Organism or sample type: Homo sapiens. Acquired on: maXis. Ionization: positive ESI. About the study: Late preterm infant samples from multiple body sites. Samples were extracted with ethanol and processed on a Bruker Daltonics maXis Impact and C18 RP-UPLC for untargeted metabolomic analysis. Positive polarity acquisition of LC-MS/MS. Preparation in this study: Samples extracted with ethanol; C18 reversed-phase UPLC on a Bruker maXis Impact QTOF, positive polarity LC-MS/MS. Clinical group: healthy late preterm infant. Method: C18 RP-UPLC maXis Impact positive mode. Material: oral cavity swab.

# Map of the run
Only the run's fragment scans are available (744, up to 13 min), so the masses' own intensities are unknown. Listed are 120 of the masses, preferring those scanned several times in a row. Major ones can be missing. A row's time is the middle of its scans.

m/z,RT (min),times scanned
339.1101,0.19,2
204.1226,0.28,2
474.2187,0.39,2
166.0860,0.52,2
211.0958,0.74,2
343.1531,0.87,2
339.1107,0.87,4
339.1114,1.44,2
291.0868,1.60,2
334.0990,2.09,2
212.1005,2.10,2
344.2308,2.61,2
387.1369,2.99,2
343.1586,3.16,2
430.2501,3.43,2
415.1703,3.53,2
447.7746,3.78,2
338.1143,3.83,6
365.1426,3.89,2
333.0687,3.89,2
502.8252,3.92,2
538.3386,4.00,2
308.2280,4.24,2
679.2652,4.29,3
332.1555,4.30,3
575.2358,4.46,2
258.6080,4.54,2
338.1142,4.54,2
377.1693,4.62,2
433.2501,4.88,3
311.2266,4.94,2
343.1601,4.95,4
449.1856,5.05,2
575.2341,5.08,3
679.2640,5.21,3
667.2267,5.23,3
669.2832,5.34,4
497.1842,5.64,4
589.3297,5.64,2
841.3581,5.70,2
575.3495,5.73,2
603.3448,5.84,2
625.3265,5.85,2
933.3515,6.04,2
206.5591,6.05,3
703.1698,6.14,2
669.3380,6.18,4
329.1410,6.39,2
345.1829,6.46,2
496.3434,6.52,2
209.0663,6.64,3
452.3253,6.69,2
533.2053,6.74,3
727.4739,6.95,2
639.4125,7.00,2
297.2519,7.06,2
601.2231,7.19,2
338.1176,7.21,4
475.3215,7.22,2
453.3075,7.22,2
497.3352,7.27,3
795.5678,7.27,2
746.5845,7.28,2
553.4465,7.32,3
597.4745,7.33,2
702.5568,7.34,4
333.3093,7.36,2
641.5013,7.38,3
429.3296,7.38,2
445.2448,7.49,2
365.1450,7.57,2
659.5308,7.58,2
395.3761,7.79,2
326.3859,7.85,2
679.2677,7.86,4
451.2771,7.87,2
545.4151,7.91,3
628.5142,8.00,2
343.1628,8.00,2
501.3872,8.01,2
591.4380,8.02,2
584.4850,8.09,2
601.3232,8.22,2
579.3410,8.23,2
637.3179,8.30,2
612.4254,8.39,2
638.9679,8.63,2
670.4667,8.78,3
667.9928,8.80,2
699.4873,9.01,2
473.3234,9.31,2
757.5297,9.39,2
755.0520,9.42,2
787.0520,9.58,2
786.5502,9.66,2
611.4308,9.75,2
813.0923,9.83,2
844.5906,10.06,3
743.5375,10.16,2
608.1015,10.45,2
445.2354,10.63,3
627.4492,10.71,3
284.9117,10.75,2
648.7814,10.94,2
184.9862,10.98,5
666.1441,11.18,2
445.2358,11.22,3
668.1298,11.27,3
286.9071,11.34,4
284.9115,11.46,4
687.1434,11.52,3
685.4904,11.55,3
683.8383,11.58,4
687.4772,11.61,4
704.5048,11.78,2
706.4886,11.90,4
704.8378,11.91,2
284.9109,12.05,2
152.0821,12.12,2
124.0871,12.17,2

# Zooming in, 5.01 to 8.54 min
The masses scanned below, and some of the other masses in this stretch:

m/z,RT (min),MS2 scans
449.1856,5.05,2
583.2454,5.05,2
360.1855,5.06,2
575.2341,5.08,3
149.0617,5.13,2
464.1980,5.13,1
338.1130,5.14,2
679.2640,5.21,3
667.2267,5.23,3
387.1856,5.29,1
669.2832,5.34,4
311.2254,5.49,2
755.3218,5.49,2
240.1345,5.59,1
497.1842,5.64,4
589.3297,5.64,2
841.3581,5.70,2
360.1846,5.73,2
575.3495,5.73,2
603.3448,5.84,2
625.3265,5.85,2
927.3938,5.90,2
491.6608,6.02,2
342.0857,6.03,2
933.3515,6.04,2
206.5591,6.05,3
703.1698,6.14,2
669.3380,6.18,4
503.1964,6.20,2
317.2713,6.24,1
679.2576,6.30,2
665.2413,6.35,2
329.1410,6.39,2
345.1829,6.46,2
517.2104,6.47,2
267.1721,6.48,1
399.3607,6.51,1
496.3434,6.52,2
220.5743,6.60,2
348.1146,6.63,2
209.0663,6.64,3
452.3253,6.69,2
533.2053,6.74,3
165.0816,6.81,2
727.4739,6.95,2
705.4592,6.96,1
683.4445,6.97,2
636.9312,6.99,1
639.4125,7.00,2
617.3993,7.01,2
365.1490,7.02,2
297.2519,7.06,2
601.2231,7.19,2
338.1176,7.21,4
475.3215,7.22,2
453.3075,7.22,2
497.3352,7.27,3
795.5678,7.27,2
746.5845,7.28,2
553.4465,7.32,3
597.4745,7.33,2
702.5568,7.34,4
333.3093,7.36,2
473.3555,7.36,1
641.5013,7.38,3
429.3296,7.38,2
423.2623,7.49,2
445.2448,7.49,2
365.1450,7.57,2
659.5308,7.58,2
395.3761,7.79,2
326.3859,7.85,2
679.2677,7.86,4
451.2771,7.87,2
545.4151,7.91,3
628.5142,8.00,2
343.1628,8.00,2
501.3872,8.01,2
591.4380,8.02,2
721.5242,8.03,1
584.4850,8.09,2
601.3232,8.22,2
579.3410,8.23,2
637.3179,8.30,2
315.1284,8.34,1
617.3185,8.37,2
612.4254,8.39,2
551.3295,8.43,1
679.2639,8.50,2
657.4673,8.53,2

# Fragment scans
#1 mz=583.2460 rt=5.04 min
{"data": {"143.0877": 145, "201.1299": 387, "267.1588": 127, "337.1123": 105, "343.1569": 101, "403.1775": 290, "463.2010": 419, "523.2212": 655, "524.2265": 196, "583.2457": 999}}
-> Tentative formulas, best first: C26H39N4O9S+ 0.19. Neutral losses: C2H4O2 to 523.2212.

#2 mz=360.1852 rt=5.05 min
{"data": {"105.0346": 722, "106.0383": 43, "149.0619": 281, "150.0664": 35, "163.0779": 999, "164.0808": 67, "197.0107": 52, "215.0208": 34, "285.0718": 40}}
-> The ion is C20H26NO5+. (p = 0.95). Likely class: Benzene and substituted derivatives. A better scan would help confirm this.
Assigned peaks: 105.0346 C7H5O+ | 149.0619 C9H9O2+

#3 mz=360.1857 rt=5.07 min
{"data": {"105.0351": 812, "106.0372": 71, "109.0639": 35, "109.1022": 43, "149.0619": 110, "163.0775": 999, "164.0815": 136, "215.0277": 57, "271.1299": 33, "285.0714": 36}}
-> [M+NH4]+ of C20H22O5; best candidate, uncertain: Di(propylene glycol) dibenzoate, CC(COCC(C)OC(=O)c1ccccc1)OC(=O)c1ccccc1. (p = 0.62).
Assigned peaks: 105.0351 C7H5O+ | 109.1022 C8H13+ | 163.0775 C10H11O2+
Ranked candidates for C20H22O5 [M+NH4]+: Di(propylene glycol) dibenzoate, CC(COCC(C)OC(=O)c1ccccc1)OC(=O)c1ccccc1, p=62% | 2-(2-benzoyloxypropoxy)propyl benzoate, CC(COC(=O)c1ccccc1)OCC(C)OC(=O)c1ccccc1, p=14% | 2-(1-benzoyloxypropan-2-yloxy)propyl benzoate, CC(COC(=O)c1ccccc1)OC(C)COC(=O)c1ccccc1, p=6% | 3-(3-benzoyloxypropoxy)propyl benzoate, O=C(OCCCOCCCOC(=O)c1ccccc1)c1ccccc1, p=4% | something else, p=14%

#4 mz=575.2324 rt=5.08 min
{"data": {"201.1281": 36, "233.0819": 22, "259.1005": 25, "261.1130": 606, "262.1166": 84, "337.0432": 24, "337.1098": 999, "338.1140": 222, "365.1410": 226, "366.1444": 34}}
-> Best ion formula, uncertain: C31H36NaO9+. A better scan would help confirm this. (p = 0.65).
Assigned peaks: 337.1098 C20H17O5+

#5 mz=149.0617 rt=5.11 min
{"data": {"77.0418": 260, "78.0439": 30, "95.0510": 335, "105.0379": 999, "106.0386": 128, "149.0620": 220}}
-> Tentative formulas, best first: C6H13O2S+ 0.23. Fragments with one fitting formula: 95.0510 C6H7O+.

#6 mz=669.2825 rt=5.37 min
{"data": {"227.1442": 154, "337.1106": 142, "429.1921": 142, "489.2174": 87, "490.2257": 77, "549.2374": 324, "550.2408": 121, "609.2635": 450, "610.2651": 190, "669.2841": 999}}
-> Best ion formula, uncertain: C34H46NaO12+. (p = 0.66).
Assigned peaks: 227.1442 C16H19O+ | 489.2174 C26H33O9+ | 609.2635 C32H42NaO10+ | 669.2841 precursor

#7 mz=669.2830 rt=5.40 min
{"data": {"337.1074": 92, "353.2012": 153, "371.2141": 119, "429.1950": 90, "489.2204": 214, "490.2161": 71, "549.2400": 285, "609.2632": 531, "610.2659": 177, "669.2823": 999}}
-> Neutral losses: C2H4O2 to 609.2632, C6H12O6 to 489.2204.

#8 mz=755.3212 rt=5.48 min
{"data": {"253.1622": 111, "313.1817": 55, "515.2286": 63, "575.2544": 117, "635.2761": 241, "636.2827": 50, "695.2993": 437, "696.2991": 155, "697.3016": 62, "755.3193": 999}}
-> Neutral losses: C2H4O2 to 695.2993, C6H12O6 to 575.2544.

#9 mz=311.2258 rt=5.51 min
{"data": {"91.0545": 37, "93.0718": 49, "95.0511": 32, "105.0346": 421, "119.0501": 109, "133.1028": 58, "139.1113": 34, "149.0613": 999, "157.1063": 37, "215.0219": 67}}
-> Best ion formula, uncertain: C18H31O4+. A better scan would help confirm this. (p = 0.79).
Assigned peaks: 93.0718 C7H9+ | 105.0346 C7H5O+ | 119.0501 C8H7O+ | 133.1028 C10H13+ | 149.0613 C9H9O2+

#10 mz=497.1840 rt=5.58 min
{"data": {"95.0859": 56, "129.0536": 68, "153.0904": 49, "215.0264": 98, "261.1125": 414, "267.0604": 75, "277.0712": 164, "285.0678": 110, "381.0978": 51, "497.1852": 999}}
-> Ion C25H30NaO9+, likely [M+Na]+ of C25H30O9; structure open. (p = 0.83). Likely class: Benzene and substituted derivatives. A better scan would help confirm this.
Assigned peaks: 95.0859 C7H11+ | 267.0604 C14H12NaO4+ | 381.0978 C19H18NaO7+

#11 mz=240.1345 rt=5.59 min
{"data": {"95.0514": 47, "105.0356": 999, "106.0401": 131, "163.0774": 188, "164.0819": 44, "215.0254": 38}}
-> Ion C13H19O4+, likely [M+H]+ of C13H18O4; structure open. What was isolated is the M+1 isotope of that ion. (p = 0.87)

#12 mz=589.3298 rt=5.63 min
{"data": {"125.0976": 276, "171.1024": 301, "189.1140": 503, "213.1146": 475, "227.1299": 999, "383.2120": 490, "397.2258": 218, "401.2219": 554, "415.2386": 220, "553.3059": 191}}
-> Best ion formula, uncertain: C29H49O12+. This ion alone may not settle the call. (p = 0.74).
Assigned peaks: 125.0976 C8H13O+ | 171.1024 C9H15O3+ | 189.1140 C9H17O4+ | 213.1146 C11H17O4+ | 227.1299 C12H19O4+ | 397.2258 C21H33O7+ | 401.2219 C20H33O8+ | 553.3059 C29H45O10+

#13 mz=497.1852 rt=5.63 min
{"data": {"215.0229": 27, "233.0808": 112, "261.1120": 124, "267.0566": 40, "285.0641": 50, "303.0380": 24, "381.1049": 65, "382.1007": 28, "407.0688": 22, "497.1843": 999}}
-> Ion C25H30NaO9+, likely [M+Na]+ of C25H30O9; structure open. A better scan would help confirm this. (p = 0.79).
Assigned peaks: 285.0641 C12H13O8+ | 497.1843 precursor

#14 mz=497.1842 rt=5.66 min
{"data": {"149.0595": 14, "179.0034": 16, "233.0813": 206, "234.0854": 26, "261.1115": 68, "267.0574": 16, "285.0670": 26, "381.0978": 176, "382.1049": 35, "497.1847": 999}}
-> Ion C25H30NaO9+, likely [M+Na]+ of C25H30O9; structure open. (p = 0.85). Likely class: Benzene and substituted derivatives. A better scan would help confirm this.
Assigned peaks: 149.0595 C9H9O2+ | 381.0978 C19H18NaO7+ | 497.1847 precursor

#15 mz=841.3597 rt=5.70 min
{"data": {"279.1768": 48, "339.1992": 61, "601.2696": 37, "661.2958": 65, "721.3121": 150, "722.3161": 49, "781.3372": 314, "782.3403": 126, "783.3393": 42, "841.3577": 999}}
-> Neutral losses: C2H4O2 to 781.3372, C6H12O6 to 661.2958.

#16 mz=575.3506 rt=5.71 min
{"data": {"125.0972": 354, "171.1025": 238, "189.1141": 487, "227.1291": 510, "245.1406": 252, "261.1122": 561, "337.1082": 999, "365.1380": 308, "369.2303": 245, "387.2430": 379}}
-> Best ion formula, uncertain: C29H51O11+. A better scan would help confirm this. (p = 0.68).
Assigned peaks: 125.0972 C8H13O+ | 171.1025 C9H15O3+ | 189.1141 C9H17O4+ | 227.1291 C12H19O4+ | 245.1406 C12H21O5+ | 261.1122 C15H17O4+ | 369.2303 C20H33O6+ | 387.2430 C20H35O7+

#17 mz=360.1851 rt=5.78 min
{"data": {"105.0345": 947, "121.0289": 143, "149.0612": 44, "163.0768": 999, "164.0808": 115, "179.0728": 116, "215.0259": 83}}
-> [M+NH4]+ of C20H22O5; best candidate, uncertain: Di(propylene glycol) dibenzoate, CC(COCC(C)OC(=O)c1ccccc1)OC(=O)c1ccccc1. (p = 0.62). Likely class: Benzene and substituted derivatives.
Assigned peaks: 105.0345 C7H5O+ | 121.0289 C7H5O2+ | 149.0612 C9H9O2+ | 163.0768 C10H11O2+
Ranked candidates for C20H22O5 [M+NH4]+: Di(propylene glycol) dibenzoate, CC(COCC(C)OC(=O)c1ccccc1)OC(=O)c1ccccc1, p=62% | 2-(2-benzoyloxypropoxy)propyl benzoate, CC(COC(=O)c1ccccc1)OCC(C)OC(=O)c1ccccc1, p=14% | 2-(1-benzoyloxypropan-2-yloxy)propyl benzoate, CC(COC(=O)c1ccccc1)OC(C)COC(=O)c1ccccc1, p=6% | 3-(3-benzoyloxypropoxy)propyl benzoate, O=C(OCCCOCCCOC(=O)c1ccccc1)c1ccccc1, p=4% | something else, p=14%

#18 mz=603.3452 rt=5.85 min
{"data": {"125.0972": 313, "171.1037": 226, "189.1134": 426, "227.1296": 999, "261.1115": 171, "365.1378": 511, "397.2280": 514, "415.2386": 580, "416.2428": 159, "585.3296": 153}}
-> Best ion formula, uncertain: C30H51O12+.
Assigned peaks: 125.0972 C8H13O+ | 171.1037 C9H15O3+ | 189.1134 C9H17O4+ | 227.1296 C12H19O4+ | 261.1115 C15H17O4+ | 585.3296 C30H49O11+

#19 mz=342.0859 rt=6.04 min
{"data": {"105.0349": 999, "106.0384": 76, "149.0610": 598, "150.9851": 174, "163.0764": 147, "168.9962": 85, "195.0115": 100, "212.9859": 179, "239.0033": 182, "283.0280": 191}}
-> Unknown.

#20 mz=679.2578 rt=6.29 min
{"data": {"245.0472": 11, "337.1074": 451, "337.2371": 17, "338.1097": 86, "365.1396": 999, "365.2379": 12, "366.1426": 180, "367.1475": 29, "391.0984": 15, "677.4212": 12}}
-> Best ion formula, uncertain: C38H40NaO10+. This ion alone may not settle the call. (p = 0.72)

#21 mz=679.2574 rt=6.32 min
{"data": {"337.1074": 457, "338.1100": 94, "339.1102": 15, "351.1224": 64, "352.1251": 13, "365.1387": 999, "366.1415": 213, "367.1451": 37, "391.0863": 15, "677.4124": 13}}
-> Ion C38H40NaO10+, likely [2M+Na]+ of C19H20O5; structure open. (p = 0.84) Likely class: Benzene and substituted derivatives. This ion alone may not settle the call.

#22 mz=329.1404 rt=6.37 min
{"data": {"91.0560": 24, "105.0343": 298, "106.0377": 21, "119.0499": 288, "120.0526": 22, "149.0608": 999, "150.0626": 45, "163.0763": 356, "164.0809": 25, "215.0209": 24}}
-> [M+H]+ of C19H20O5; best candidate, uncertain: 2-(2-benzoyloxyethoxy)ethyl 4-methylbenzoate, Cc1ccc(C(=O)OCCOCCOC(=O)c2ccccc2)cc1. (p = 0.61).
Assigned peaks: 105.0343 C7H5O+ | 119.0499 C8H7O+ | 149.0608 C9H9O2+ | 163.0763 C10H11O2+
Ranked candidates for C19H20O5 [M+H]+: 2-(2-benzoyloxyethoxy)ethyl 4-methylbenzoate, Cc1ccc(C(=O)OCCOCCOC(=O)c2ccccc2)cc1, p=61% | something else, p=39%

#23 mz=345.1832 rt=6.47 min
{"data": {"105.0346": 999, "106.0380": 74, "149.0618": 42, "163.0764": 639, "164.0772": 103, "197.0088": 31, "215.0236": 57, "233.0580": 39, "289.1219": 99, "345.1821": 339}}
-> Best ion formula, uncertain: C15H31NaO5P+. A better scan would help confirm this. (p = 0.74).
Assigned peaks: 105.0346 C7H5O+ | 149.0618 C9H9O2+ | 163.0764 C10H11O2+ | 345.1821 precursor
Ranked candidates for C15H31O5P [M+Na]+: butyl 3-dibutoxyphosphorylpropanoate, CCCCOC(=O)CCP(=O)(OCCCC)OCCCC, p=29% | butyl 2-dibutoxyphosphorylpropanoate, CCCCOC(=O)C(C)P(=O)(OCCCC)OCCCC, p=4% | something else, p=67%

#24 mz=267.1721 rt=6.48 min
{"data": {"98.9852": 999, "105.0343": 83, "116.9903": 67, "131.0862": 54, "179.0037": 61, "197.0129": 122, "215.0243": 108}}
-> Ion C12H28O4P+, likely [M+H]+ of C12H27O4P; structure open. (p = 0.89). Likely class: Organic phosphoric acids and derivatives.
Assigned peaks: 98.9852 H4O4P+ | 131.0862 C10H11+
Ranked candidates for C12H27O4P [M+H]+: Tributyl phosphate, CCCCOP(=O)(OCCCC)OCCCC, p=30% | something else, p=70%

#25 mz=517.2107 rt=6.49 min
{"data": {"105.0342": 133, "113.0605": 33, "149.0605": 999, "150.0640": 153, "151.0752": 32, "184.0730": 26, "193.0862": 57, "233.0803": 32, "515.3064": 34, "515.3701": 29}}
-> Best ion formula, uncertain: C27H33O10+. This ion alone may not settle the call. (p = 0.75).
Assigned peaks: 105.0342 C7H5O+ | 149.0605 C9H9O2+ | 193.0862 C11H13O3+

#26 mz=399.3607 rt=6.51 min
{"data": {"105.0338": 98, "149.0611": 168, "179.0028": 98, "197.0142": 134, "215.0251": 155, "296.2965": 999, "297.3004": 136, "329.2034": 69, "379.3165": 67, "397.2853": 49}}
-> Likely pendecamaine, CCCCCCCCCCCCCCCC(=O)NCCC[N+](C)(C)CC(=O)[O-] or a close isomer (C23H46N2O3, [M+H]+). (p = 0.78). Likely class: Carboxylic acids and derivatives.
Assigned peaks: 105.0338 C7H5O+ | 149.0611 C9H9O2+ | 296.2965 C19H38NO+

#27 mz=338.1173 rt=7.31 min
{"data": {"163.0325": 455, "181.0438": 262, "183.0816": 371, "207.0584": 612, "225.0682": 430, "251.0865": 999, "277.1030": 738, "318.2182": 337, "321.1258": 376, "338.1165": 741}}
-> Tentative formulas, best first: C15H20N3O4S+ 0.47.

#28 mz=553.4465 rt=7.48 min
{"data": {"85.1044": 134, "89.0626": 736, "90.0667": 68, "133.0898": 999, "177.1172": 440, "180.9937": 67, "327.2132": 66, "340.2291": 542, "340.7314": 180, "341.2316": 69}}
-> Best ion formula, uncertain: C28H61N2O8+. This ion alone may not settle the call. Some main peaks are unassigned, so the spectrum may be mixed.

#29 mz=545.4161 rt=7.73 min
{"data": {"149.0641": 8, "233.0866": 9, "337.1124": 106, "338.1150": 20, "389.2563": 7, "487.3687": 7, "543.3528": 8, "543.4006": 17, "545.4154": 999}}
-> Best ion formula, uncertain: C32H58NaO5+. This ion alone may not settle the call.

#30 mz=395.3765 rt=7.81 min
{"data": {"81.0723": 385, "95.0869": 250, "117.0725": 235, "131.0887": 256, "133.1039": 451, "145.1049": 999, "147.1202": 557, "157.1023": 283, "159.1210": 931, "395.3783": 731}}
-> Fragments with one fitting formula: 95.0869 C7H11+.

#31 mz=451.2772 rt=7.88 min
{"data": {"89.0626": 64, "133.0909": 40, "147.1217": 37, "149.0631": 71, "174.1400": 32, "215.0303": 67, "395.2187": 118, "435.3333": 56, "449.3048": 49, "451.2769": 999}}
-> Best ion formula, uncertain: C27H40NaO4+. This ion alone may not settle the call.

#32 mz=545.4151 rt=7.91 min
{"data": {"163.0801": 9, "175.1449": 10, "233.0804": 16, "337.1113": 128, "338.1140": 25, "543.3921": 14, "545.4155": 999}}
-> Best ion formula, uncertain: C32H58NaO5+. This ion alone may not settle the call.

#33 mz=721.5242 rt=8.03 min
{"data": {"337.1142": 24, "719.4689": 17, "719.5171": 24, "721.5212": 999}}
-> Best ion formula, uncertain: C40H74NaO9+. This ion alone may not settle the call.

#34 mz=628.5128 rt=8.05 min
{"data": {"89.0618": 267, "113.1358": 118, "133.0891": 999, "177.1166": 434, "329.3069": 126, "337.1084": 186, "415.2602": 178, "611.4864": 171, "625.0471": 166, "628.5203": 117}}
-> Neutral losses: NH3 to 611.4864. Fragments with one fitting formula: 89.0618 C4H9O2+.

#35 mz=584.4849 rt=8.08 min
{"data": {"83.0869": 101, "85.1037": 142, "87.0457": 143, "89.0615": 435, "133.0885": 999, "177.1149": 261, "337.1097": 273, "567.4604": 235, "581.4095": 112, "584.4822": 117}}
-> Neutral losses: NH3 to 567.4604. Fragments with one fitting formula: 89.0615 C4H9O2+, 87.0457 C4H7O2+, 83.0869 C6H11+.

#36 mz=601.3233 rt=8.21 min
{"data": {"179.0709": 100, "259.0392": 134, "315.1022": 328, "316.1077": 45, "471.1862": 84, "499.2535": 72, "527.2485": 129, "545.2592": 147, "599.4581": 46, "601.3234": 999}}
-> Tentative formulas, best first: C30H49O12+ 0.32. Neutral losses: C4H8 to 545.2592.

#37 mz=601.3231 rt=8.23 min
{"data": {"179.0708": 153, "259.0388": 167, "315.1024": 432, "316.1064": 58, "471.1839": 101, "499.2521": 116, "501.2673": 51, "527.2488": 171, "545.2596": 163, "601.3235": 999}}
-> Tentative formulas, best first: C30H49O12+ 0.26. Neutral losses: C4H8 to 545.2596.

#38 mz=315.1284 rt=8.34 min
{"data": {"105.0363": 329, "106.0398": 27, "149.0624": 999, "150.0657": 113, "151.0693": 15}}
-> Tentative formulas, best first: C16H19N4OS+ 0.39.

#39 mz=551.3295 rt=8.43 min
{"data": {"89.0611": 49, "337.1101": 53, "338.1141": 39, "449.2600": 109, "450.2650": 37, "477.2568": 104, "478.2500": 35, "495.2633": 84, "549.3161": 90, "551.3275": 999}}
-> Ion C33H44FN2O4+, likely [M+H]+ of C33H43FN2O4; structure open. A better scan would help confirm this. (p = 0.71).
Assigned peaks: 477.2568 C29H34FN2O3+ | 495.2633 C29H36FN2O4+ | 551.3275 precursor
Ranked candidates for C33H43FN2O4 [M+H]+: Cc1nc2c(cc(C3CCC(C)(C)CC3)n2C)c(-c2cc(F)c3c(c2C)CCCO3)c1C(OC(C)(C)C)C(=O)O, p=27% | something else, p=73%

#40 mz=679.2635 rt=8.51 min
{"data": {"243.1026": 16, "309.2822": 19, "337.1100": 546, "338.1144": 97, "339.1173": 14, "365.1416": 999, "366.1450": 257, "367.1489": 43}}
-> Tentative formulas, best first: C33H43O15+ 0.22.

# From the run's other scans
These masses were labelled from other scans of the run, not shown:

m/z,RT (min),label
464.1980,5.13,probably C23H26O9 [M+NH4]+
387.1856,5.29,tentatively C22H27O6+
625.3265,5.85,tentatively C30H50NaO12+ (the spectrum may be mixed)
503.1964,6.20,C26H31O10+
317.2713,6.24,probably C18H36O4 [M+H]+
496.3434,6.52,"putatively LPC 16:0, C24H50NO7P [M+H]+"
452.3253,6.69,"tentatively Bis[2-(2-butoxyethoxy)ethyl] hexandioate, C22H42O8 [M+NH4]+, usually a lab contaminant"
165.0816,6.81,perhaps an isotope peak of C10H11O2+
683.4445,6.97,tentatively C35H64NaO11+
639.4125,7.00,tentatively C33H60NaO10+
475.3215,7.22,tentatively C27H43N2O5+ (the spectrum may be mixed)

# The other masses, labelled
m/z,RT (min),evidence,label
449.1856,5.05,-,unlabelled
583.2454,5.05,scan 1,unlabelled
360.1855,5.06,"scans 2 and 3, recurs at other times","tentatively Di(propylene glycol) dibenzoate, C20H22O5 [M+NH4]+, usually a lab contaminant (perhaps background, or a peak's tail)"
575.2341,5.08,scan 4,tentatively C31H36NaO9+
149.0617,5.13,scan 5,unlabelled
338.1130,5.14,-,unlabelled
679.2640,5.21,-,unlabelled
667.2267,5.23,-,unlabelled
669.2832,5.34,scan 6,tentatively C34H46NaO12+
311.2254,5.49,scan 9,tentatively C18H31O4+
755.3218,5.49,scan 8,unlabelled
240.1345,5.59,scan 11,perhaps an isotope peak of C13H19O4+
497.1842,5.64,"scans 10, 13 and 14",probably C25H30O9 [M+Na]+
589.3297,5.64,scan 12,tentatively C29H49O12+
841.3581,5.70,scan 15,unlabelled
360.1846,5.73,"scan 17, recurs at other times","tentatively Di(propylene glycol) dibenzoate, C20H22O5 [M+NH4]+, usually a lab contaminant (perhaps background, or a peak's tail)"
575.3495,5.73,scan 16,tentatively C29H51O11+
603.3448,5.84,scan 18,tentatively C30H51O12+
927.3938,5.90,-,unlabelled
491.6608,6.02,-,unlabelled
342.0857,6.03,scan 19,unlabelled
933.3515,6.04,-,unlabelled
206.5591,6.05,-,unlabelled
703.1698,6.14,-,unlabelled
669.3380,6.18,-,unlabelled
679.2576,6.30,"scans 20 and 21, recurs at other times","probably C19H20O5 [2M+Na]+ (perhaps background, or a peak's tail)"
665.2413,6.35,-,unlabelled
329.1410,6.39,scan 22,"tentatively 2-(2-benzoyloxyethoxy)ethyl 4-methylbenzoate, C19H20O5 [M+H]+, usually a lab contaminant"
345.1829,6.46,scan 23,tentatively C15H31NaO5P+
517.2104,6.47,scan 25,tentatively C27H33O10+
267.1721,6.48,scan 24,probably C12H27O4P [M+H]+
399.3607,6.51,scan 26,"likely pendecamaine or an isomer, C23H46N2O3 [M+H]+, usually a lab contaminant"
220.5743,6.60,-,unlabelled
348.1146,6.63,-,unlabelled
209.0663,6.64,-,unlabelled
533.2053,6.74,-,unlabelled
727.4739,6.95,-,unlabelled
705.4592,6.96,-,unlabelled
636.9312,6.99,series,"likely a PEG-type polymer or detergent, in a series 44.026 Da apart in neutral mass"
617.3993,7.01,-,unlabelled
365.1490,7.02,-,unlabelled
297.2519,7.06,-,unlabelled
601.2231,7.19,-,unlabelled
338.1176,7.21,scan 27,unlabelled
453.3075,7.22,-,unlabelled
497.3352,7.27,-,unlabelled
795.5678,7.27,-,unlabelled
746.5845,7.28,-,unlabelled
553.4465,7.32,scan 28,tentatively C28H61N2O8+ (the spectrum may be mixed)
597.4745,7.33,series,"likely a PEG-type polymer or detergent, in a series 44.026 Da apart in neutral mass"
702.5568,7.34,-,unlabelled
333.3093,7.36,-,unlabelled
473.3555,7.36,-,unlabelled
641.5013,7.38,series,"likely a PEG-type polymer or detergent, in a series 44.026 Da apart in neutral mass"
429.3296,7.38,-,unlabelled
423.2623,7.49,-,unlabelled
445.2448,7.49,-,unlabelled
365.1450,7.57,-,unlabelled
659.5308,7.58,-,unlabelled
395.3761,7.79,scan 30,unlabelled
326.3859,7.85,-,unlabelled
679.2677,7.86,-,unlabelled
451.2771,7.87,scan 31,tentatively C27H40NaO4+
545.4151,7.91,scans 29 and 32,tentatively C32H58NaO5+
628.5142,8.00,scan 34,unlabelled
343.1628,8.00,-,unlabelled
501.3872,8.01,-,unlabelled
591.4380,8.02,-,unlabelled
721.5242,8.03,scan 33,tentatively C40H74NaO9+
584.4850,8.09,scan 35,unlabelled
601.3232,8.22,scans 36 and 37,unlabelled
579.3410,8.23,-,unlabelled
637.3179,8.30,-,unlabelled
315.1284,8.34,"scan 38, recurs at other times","unlabelled (perhaps background, or a peak's tail)"
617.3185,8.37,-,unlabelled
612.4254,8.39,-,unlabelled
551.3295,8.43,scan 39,probably C33H43FN2O4 [M+H]+
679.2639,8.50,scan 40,unlabelled
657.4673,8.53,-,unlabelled